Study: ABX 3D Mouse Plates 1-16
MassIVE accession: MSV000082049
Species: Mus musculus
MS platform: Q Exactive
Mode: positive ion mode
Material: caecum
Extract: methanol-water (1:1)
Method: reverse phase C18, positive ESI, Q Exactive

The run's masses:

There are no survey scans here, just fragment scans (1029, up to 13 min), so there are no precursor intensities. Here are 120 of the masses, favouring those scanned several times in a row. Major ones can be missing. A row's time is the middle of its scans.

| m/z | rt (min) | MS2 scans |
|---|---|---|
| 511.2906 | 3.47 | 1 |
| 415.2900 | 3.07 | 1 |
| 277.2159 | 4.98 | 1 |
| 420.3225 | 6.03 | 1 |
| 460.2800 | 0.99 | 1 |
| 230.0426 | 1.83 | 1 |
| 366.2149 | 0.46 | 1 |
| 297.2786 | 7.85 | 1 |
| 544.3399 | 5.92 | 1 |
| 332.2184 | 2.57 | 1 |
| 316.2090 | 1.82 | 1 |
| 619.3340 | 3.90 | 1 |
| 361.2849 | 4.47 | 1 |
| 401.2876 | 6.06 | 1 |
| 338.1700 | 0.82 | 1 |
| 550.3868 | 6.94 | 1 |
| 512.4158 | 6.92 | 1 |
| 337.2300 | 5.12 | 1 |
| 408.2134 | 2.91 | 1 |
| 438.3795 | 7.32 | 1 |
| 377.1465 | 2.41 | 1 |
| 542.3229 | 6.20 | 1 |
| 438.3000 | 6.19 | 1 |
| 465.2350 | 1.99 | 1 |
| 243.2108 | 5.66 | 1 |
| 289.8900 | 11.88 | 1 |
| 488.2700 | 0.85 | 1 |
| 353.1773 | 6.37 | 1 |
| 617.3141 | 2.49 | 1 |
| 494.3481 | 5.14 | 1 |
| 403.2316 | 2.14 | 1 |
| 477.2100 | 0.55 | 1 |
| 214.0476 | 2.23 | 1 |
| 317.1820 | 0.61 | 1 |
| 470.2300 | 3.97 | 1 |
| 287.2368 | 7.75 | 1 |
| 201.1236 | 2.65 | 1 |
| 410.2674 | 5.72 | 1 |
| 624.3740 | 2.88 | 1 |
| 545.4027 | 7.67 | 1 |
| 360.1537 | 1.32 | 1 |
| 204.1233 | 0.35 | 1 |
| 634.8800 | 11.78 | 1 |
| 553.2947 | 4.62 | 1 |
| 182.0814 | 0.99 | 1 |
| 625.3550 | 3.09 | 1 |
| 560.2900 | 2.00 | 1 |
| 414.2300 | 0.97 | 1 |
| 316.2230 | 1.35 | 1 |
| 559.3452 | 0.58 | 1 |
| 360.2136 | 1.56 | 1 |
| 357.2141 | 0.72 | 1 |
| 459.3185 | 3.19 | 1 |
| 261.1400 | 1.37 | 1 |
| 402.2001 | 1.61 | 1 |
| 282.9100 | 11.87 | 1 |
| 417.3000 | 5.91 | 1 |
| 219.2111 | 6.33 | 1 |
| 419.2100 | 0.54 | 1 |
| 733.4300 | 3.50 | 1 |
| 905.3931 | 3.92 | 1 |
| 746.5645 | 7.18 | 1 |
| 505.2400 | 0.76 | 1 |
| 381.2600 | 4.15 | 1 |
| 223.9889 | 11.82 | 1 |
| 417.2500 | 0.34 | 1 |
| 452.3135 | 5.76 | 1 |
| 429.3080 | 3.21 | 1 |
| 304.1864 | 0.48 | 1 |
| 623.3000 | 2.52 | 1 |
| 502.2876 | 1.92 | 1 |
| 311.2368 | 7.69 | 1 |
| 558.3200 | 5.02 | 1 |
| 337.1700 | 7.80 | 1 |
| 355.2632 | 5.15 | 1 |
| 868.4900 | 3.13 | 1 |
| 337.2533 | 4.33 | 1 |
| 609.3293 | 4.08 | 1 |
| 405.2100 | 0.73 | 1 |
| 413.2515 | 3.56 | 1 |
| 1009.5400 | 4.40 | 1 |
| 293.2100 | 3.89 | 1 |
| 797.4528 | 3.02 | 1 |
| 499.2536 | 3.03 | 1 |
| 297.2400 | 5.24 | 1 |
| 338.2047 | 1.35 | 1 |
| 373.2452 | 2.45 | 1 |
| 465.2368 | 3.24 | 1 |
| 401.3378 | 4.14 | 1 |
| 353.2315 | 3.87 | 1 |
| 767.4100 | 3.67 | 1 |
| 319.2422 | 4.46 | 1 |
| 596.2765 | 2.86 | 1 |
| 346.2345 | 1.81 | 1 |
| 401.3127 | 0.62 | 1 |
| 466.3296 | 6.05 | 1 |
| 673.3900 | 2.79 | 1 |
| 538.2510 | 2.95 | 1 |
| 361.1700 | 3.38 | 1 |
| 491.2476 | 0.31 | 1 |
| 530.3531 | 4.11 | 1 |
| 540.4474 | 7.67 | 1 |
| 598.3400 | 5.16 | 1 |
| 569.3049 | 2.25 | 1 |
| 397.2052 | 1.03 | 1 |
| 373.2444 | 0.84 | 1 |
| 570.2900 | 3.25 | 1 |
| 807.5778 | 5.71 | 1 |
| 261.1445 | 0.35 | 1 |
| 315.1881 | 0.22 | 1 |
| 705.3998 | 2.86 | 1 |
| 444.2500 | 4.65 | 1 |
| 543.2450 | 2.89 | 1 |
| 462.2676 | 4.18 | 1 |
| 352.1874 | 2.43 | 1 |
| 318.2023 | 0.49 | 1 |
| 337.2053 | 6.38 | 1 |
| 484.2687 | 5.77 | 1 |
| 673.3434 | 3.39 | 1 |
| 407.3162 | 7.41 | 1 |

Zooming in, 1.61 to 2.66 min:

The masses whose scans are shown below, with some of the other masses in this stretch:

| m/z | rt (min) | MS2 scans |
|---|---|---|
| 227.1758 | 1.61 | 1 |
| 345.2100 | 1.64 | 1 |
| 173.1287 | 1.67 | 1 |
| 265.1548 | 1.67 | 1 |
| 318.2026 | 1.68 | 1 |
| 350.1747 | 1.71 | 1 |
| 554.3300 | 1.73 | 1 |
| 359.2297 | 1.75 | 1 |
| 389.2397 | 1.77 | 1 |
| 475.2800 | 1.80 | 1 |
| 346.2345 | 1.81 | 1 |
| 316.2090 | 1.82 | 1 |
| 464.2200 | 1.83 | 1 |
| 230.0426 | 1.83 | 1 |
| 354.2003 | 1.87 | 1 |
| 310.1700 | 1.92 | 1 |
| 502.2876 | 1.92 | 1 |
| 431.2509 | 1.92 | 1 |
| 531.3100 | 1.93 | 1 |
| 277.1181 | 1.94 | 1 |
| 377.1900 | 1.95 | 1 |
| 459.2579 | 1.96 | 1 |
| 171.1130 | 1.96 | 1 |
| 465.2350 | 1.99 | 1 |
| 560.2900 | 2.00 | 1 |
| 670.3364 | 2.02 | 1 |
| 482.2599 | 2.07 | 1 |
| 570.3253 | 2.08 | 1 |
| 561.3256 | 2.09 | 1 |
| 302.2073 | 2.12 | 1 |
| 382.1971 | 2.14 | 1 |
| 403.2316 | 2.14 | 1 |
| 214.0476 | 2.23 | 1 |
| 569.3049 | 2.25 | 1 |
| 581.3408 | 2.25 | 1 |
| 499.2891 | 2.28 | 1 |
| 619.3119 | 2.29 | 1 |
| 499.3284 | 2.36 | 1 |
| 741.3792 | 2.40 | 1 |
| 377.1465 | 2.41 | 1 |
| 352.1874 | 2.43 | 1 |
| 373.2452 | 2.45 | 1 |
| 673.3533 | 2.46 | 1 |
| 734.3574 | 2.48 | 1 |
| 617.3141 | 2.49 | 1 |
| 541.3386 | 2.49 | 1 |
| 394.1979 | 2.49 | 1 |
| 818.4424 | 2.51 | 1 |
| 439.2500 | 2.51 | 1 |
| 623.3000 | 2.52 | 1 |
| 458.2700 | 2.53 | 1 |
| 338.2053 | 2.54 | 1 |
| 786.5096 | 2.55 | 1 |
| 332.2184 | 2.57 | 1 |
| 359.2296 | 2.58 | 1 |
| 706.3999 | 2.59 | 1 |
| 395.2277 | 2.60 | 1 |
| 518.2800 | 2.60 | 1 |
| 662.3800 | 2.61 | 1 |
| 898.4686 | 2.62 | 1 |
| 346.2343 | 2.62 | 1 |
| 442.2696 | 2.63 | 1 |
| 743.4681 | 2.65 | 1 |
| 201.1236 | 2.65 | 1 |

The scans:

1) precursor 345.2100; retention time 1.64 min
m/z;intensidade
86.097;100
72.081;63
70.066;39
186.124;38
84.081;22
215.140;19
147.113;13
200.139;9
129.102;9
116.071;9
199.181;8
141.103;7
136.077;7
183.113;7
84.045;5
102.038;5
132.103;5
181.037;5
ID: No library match. No confident formula. Fragments with one fitting formula: 147.113 C6H15N2O2+, 86.097 C5H12N+, 84.081 C5H10N+, 72.081 C4H10N+, 70.066 C4H8N+.

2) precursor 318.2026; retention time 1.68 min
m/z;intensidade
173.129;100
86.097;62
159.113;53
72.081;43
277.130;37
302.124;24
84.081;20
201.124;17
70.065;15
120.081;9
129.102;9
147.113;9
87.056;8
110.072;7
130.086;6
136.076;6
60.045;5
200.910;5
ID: Assigned product ions: 173.129 C8H17N2O2+, 159.113 C7H15N2O2+, 86.097 C5H12N+. Ion C14H28N3O5+, likely [M+H]+ of C14H27N3O5; structure open.
Candidates for C14H27N3O5 [M+H]+, with the chance of each:
  Ser-Val-Ile, CCC(C)C(NC(=O)C(NC(=O)C(N)CO)C(C)C)C(=O)O (0.20)
  Ser-Val-Leu, CC(C)CC(NC(=O)C(NC(=O)C(N)CO)C(C)C)C(=O)O (0.15)
  Ser-Leu-Val, CC(C)CC(NC(=O)C(N)CO)C(=O)NC(C(=O)O)C(C)C (0.07)
  something else (0.58)

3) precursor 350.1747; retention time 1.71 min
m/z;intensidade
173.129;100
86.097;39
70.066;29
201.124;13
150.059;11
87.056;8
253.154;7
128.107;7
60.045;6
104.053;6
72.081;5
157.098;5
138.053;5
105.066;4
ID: Assigned ions: 201.124 C9H17N2O3+, 173.129 C8H17N2O2+, 86.097 C5H12N+, 70.066 C4H8N+. Ion C14H28N3O5S+, likely [M+H]+ of C14H27N3O5S; structure open. Likely class: Carboxylic acids and derivatives.

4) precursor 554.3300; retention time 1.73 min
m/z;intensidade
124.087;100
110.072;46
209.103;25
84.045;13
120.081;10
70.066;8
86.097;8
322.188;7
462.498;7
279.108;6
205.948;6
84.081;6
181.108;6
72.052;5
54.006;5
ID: Fragment formulas: 124.087 C6H10N3+, 120.081 C8H10N+, 110.072 C5H8N3+, 86.097 C5H12N+, 84.045 C4H6NO+, 70.066 C4H8N+. Ion C25H44N7O7+, likely [M+H]+ of C25H43N7O7; structure open.

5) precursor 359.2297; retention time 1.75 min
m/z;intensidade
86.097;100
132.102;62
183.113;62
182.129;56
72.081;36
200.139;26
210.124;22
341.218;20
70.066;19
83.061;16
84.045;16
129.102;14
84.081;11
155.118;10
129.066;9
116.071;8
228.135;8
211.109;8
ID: Assigned product ions: 183.113 C9H15N2O2+, 182.129 C9H16N3O+, 132.102 C6H14NO2+, 86.097 C5H12N+. Tentatively Gln-Val-Leu, CC(C)CC(NC(=O)C(NC(=O)C(N)CCC(N)=O)C(C)C)C(=O)O or a related isomer (C16H30N4O5, [M+H]+).
Candidates for C16H30N4O5 [M+H]+, with the chance of each:
  Gln-Val-Leu, CC(C)CC(NC(=O)C(NC(=O)C(N)CCC(N)=O)C(C)C)C(=O)O (0.33)
  Gln-Val-Ile, CCC(C)C(NC(=O)C(NC(=O)C(N)CCC(N)=O)C(C)C)C(=O)O (0.12)
  something else (0.55)

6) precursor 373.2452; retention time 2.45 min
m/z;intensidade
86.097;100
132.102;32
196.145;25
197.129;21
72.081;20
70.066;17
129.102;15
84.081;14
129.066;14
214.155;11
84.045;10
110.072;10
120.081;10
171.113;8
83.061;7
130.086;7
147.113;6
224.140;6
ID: Fragments: 132.102 C6H14NO2+, 86.097 C5H12N+. Ion C17H33N4O5+, likely [M+H]+ of C17H32N4O5; structure open.
Candidates for C17H32N4O5 [M+H]+, with the chance of each:
  Gln-Ile-Leu, CCC(C)C(NC(=O)C(N)CCC(N)=O)C(=O)NC(CC(C)C)C(=O)O (0.08)
  Gln-Leu-Ile, CCC(C)C(NC(=O)C(CC(C)C)NC(=O)C(N)CCC(N)=O)C(=O)O (0.05)
  Gln-Leu-Leu, CC(C)CC(NC(=O)C(CC(C)C)NC(=O)C(N)CCC(N)=O)C(=O)O (0.05)
  something else (0.82)

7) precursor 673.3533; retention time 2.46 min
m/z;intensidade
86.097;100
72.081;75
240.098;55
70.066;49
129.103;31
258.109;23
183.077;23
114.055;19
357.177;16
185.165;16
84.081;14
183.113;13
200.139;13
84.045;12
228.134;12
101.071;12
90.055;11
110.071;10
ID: Assigned ions: 240.098 C10H14N3O4+, 86.097 C5H12N+, 72.081 C4H10N+, 70.066 C4H8N+. Ion formula probably C28H49N8O11+.

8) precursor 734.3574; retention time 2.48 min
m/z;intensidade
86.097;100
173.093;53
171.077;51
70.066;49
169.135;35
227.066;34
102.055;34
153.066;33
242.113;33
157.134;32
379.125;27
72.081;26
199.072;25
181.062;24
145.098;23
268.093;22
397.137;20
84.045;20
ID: Assigned product ions: 173.093 C7H13N2O3+, 171.077 C7H11N2O3+, 86.097 C5H12N+, 70.066 C4H8N+. Ion C30H52N7O14+, likely [M+H]+ of C30H51N7O14; structure open. Likely class: Polypeptides.

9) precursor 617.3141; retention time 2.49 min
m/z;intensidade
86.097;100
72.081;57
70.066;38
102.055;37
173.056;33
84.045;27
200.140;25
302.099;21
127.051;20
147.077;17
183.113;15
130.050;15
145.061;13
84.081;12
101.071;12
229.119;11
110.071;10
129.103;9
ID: Ion formula probably C26H45N6O11+. The call may need more than this one scan.

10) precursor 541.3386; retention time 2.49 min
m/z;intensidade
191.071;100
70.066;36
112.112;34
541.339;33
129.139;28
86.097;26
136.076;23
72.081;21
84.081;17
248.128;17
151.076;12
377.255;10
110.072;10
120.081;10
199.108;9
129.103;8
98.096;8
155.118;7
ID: Fragment formulas: 191.071 C11H11O3+, 136.076 C8H10NO+, 129.139 C7H17N2+, 112.112 C7H14N+, 86.097 C5H12N+, 70.066 C4H8N+. Ion C30H45N4O5+, likely [M+H]+ of C30H44N4O5; structure open.
Candidates for C30H44N4O5 [M+H]+, with the chance of each:
  COc1ccc(C=CC(=O)NCCCNCCCCNCCCNC(=O)CCc2ccc(O)cc2)cc1OC (in silico) (0.06)
  COc1ccc(C=CC(=O)NCCCNCCCCN(CCCN)C(=O)CCc2ccc(O)cc2)cc1OC (in silico) (0.04)
  something else (0.90)

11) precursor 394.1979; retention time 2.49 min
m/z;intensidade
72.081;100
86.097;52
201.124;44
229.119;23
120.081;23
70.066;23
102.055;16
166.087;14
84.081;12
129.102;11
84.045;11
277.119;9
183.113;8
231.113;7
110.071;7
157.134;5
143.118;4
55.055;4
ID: Peaks explained: 201.124 C9H17N2O3+, 86.097 C5H12N+, 72.081 C4H10N+. Tentatively Val-Glu-Phe, CC(C)C(N)C(=O)NC(CCC(=O)O)C(=O)NC(Cc1ccccc1)C(=O)O or a related isomer (C19H27N3O6, [M+H]+). Likely class: Carboxylic acids and derivatives.

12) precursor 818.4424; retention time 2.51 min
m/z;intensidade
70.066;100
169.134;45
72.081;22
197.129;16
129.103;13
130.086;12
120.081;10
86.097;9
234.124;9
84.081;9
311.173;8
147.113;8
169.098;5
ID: Tentatively CC(C)C(N)C(=O)NC(CC(=O)O)C(=O)N1CCCC1C(=O)NC(C(=O)NC(CC(N)=O)C(=O)NC(Cc1ccccc1)C(=O)NC(CCCCN)C(=O)O)C(C)C or a related isomer (C38H59N9O11, [M+H]+).

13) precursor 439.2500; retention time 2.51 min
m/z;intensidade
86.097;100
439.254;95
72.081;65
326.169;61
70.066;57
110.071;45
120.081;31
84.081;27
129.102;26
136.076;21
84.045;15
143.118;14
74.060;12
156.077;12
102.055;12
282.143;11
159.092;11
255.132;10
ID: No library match. No confident formula. Fragments with one fitting formula: 120.081 C8H10N+, 110.071 C5H8N3+, 86.097 C5H12N+, 72.081 C4H10N+, 70.066 C4H8N+.

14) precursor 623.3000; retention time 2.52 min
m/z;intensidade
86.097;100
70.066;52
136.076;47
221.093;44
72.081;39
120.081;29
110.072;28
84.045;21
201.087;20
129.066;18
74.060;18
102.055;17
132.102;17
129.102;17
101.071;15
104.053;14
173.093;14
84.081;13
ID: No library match. Candidate ion formulas, none certain: C23H43N8O12+ 0.20; C31H47N2O9S+ 0.09. Fragments with one fitting formula: 136.076 C8H10NO+, 120.081 C8H10N+, 86.097 C5H12N+, 72.081 C4H10N+, 70.066 C4H8N+.

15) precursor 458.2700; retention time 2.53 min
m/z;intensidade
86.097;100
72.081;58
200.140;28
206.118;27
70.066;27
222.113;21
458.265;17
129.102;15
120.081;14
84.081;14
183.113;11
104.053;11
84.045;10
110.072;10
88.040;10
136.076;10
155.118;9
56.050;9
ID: Ion formula probably C21H37N4O7+. What was isolated is the M+1 isotope of that ion.

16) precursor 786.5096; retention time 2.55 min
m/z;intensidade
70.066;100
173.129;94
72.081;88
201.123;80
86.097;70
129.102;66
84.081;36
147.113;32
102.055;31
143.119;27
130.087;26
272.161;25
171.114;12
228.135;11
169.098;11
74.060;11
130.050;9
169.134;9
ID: Fragments: 173.129 C8H17N2O2+, 70.066 C4H8N+. Ion C36H68N9O10+, likely [M+H]+ of C36H67N9O10; structure open.

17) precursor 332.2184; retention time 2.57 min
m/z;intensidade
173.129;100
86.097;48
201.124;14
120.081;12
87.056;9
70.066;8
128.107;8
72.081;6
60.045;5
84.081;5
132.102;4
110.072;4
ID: Ion C15H30N3O5+, likely [M+H]+ of C15H29N3O5; structure open. Likely class: Carboxylic acids and derivatives.
Candidates for C15H29N3O5 [M+H]+, with the chance of each:
  Ser-Ile-Ile, CCC(C)C(NC(=O)C(NC(=O)C(N)CO)C(C)CC)C(=O)O (0.16)
  Ser-Ile-Leu, CCC(C)C(NC(=O)C(N)CO)C(=O)NC(CC(C)C)C(=O)O (0.10)
  Ser-Leu-Leu, CC(C)CC(NC(=O)C(CC(C)C)NC(=O)C(N)CO)C(=O)O (0.04)
  Ser-Leu-Ile, CCC(C)C(NC(=O)C(CC(C)C)NC(=O)C(N)CO)C(=O)O (0.04)
  something else (0.66)

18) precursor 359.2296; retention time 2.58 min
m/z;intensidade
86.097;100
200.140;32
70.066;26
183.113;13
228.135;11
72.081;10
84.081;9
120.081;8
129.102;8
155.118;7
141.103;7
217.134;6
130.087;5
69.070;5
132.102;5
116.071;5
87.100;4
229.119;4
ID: Fragment formulas: 200.140 C9H18N3O2+, 86.097 C5H12N+. Tentatively Asn-Leu-Ile, CCC(C)C(NC(=O)C(CC(C)C)NC(=O)C(N)CC(N)=O)C(=O)O or a related isomer (C16H30N4O5, [M+H]+). Likely class: Polypeptides.

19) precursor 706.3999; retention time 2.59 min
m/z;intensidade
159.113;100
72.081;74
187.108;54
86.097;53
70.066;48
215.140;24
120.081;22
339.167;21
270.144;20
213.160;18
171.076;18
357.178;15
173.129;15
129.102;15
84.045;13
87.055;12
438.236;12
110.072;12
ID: Ion formula probably C30H56N7O12+. This scan alone may not settle the call.
Candidates for C30H55N7O12 [M+H]+, with the chance of each:
  CC(C)CC(NC(=O)C(NC(=O)C(CO)NC(=O)C(NC(=O)C(NC(=O)C(N)CO)C(C)C)C(C)O)C(C)C)C(=O)NC(C(=O)O)C(C)O (in silico) (0.11)
  something else (0.89)

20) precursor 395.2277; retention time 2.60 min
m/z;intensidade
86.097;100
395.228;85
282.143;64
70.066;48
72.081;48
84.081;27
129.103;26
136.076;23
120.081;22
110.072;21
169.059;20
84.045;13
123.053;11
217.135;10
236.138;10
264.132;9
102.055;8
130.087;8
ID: Assigned ions: 282.143 C11H21N3NaO4+, 136.076 C8H10NO+, 86.097 C5H12N+, 84.081 C5H10N+, 72.081 C4H10N+, 70.066 C4H8N+. Ion formula probably C17H32N4NaO5+.

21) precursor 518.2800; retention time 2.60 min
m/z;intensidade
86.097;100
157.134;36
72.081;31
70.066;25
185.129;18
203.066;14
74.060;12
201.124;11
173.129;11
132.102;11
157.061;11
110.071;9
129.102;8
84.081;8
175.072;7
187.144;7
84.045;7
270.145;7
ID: Ion formula probably C22H40N5O9+. This scan alone may not settle the call.

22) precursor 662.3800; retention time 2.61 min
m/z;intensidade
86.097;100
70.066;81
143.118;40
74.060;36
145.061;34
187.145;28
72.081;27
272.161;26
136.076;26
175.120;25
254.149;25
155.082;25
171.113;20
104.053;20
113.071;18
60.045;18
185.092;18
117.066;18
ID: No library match. Candidate ion formulas, none certain: C38H52N3O7+ 0.18. Fragments with one fitting formula: 145.061 C5H9N2O3+, 143.118 C7H15N2O+, 86.097 C5H12N+, 74.060 C3H8NO+, 70.066 C4H8N+.

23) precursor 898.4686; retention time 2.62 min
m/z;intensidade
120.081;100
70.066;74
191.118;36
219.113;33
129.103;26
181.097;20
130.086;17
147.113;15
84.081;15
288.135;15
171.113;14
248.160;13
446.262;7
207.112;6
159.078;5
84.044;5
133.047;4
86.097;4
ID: Assigned product ions: 219.113 C12H15N2O2+, 191.118 C11H15N2O+, 181.097 C9H13N2O2+, 130.086 C6H12NO2+, 120.081 C8H10N+, 70.066 C4H8N+. Ion formula probably C43H64N9O12+. Likely class: Carboxylic acids and derivatives.

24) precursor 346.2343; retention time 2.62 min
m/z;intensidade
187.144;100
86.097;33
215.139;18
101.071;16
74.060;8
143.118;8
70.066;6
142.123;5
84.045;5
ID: Peaks explained: 187.144 C9H19N2O2+, 86.097 C5H12N+. Ion C16H32N3O5+, likely [M+H]+ of C16H31N3O5; structure open. Likely class: Polypeptides.
Candidates for C16H31N3O5 [M+H]+, with the chance of each:
  Thr-Ile-Ile, CCC(C)C(NC(=O)C(NC(=O)C(N)C(C)O)C(C)CC)C(=O)O (0.13)
  Thr-Ile-Leu, CCC(C)C(NC(=O)C(N)C(C)O)C(=O)NC(CC(C)C)C(=O)O (0.07)
  Thr-Leu-Ile, CCC(C)C(NC(=O)C(CC(C)C)NC(=O)C(N)C(C)O)C(=O)O (0.05)
  something else (0.75)

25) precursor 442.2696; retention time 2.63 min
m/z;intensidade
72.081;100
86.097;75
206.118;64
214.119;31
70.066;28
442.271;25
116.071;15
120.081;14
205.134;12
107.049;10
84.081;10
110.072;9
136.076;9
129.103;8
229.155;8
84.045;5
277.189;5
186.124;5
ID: Fragment formulas: 86.097 C5H12N+, 72.081 C4H10N+. Ion C25H36N3O4+, likely [M+H]+ of C25H35N3O4; structure open. Likely class: Phenols.
Candidates for C25H35N3O4 [M+H]+, with the chance of each:
  NCCCCN(CCCNC(=O)CCc1ccc(O)cc1)C(=O)CCc1ccc(O)cc1 (in silico) (0.09)
  O=C(CCc1ccc(O)cc1)NCCCCNCCCNC(=O)CCc1ccc(O)cc1 (in silico) (0.05)
  something else (0.86)

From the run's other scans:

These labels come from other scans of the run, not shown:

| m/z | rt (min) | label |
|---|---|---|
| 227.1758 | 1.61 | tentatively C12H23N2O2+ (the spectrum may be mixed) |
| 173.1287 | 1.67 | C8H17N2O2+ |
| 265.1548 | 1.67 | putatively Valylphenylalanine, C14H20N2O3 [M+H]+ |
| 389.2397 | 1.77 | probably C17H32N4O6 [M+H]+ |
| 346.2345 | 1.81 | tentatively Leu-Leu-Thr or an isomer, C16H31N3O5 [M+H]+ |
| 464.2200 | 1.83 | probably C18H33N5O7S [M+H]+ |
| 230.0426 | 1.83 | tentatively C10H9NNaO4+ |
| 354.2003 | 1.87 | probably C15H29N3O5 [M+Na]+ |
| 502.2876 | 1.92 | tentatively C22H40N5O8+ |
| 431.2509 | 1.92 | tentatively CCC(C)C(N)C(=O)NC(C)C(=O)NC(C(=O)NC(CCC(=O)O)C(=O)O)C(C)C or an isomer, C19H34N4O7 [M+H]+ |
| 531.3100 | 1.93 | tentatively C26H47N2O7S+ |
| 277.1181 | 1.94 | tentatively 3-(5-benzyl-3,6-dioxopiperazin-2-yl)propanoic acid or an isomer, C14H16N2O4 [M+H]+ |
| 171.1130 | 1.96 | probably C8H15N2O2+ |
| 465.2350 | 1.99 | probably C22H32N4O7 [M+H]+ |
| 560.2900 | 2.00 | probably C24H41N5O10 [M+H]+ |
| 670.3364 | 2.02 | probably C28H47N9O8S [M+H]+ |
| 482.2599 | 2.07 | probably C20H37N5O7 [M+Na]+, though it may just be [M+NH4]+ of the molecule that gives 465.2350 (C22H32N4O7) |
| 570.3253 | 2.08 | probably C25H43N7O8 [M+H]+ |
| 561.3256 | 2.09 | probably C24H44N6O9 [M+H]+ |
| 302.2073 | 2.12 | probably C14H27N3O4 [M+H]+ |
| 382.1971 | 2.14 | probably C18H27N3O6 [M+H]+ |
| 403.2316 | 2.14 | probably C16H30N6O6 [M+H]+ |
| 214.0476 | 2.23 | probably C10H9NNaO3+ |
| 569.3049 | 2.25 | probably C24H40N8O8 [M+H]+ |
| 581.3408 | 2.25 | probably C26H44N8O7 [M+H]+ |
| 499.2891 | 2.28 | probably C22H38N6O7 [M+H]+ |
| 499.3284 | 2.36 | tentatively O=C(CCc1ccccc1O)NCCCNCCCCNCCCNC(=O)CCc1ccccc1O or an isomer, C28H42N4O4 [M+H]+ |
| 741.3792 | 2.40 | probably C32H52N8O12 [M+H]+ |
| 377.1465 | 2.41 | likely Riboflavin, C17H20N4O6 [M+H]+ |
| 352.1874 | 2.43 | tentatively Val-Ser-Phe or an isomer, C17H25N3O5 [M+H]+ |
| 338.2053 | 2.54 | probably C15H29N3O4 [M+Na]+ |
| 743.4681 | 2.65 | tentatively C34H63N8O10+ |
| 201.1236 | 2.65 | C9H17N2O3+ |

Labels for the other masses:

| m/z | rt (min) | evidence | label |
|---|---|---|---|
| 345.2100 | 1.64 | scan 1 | unlabelled |
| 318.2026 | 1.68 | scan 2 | probably C14H27N3O5 [M+H]+ |
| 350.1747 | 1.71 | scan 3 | probably C14H27N3O5S [M+H]+ |
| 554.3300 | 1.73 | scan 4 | probably C25H43N7O7 [M+H]+ |
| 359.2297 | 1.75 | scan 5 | tentatively Gln-Val-Leu or an isomer, C16H30N4O5 [M+H]+ |
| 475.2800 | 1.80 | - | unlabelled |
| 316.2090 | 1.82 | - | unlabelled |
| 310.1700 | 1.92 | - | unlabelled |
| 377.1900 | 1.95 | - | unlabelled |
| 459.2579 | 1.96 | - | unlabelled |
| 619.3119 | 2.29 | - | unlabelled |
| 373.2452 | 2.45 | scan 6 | probably C17H32N4O5 [M+H]+ |
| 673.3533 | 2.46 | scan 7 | tentatively C28H49N8O11+ |
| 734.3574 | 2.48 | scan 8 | probably C30H51N7O14 [M+H]+ |
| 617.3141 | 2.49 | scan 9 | tentatively C26H45N6O11+ |
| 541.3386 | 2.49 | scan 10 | probably C30H44N4O5 [M+H]+ |
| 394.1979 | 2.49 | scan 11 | tentatively Val-Glu-Phe or an isomer, C19H27N3O6 [M+H]+ |
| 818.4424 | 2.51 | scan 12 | tentatively CC(C)C(N)C(=O)NC(CC(=O)O)C(=O)N1CCCC1C(=O)NC(C(=O)NC(CC(N)=O)C(=O)NC(Cc1ccccc1)C(=O)NC(CCCCN)C(=O)O)C(C)C or an isomer, C38H59N9O11 [M+H]+ |
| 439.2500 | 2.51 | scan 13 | unlabelled |
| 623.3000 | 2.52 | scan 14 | unlabelled |
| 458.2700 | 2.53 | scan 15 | perhaps an isotope peak of C21H37N4O7+ |
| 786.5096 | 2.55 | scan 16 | probably C36H67N9O10 [M+H]+ |
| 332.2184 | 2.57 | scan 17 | probably C15H29N3O5 [M+H]+ |
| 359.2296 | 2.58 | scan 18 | tentatively Asn-Leu-Ile or an isomer, C16H30N4O5 [M+H]+ |
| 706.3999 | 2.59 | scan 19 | tentatively C30H56N7O12+ |
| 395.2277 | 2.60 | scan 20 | tentatively C17H32N4NaO5+ |
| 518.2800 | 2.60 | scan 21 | tentatively C22H40N5O9+ |
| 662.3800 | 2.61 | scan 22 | unlabelled |
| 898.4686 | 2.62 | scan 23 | tentatively C43H64N9O12+ |
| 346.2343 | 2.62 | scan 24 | probably C16H31N3O5 [M+H]+ |
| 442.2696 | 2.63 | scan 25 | probably C25H35N3O4 [M+H]+ |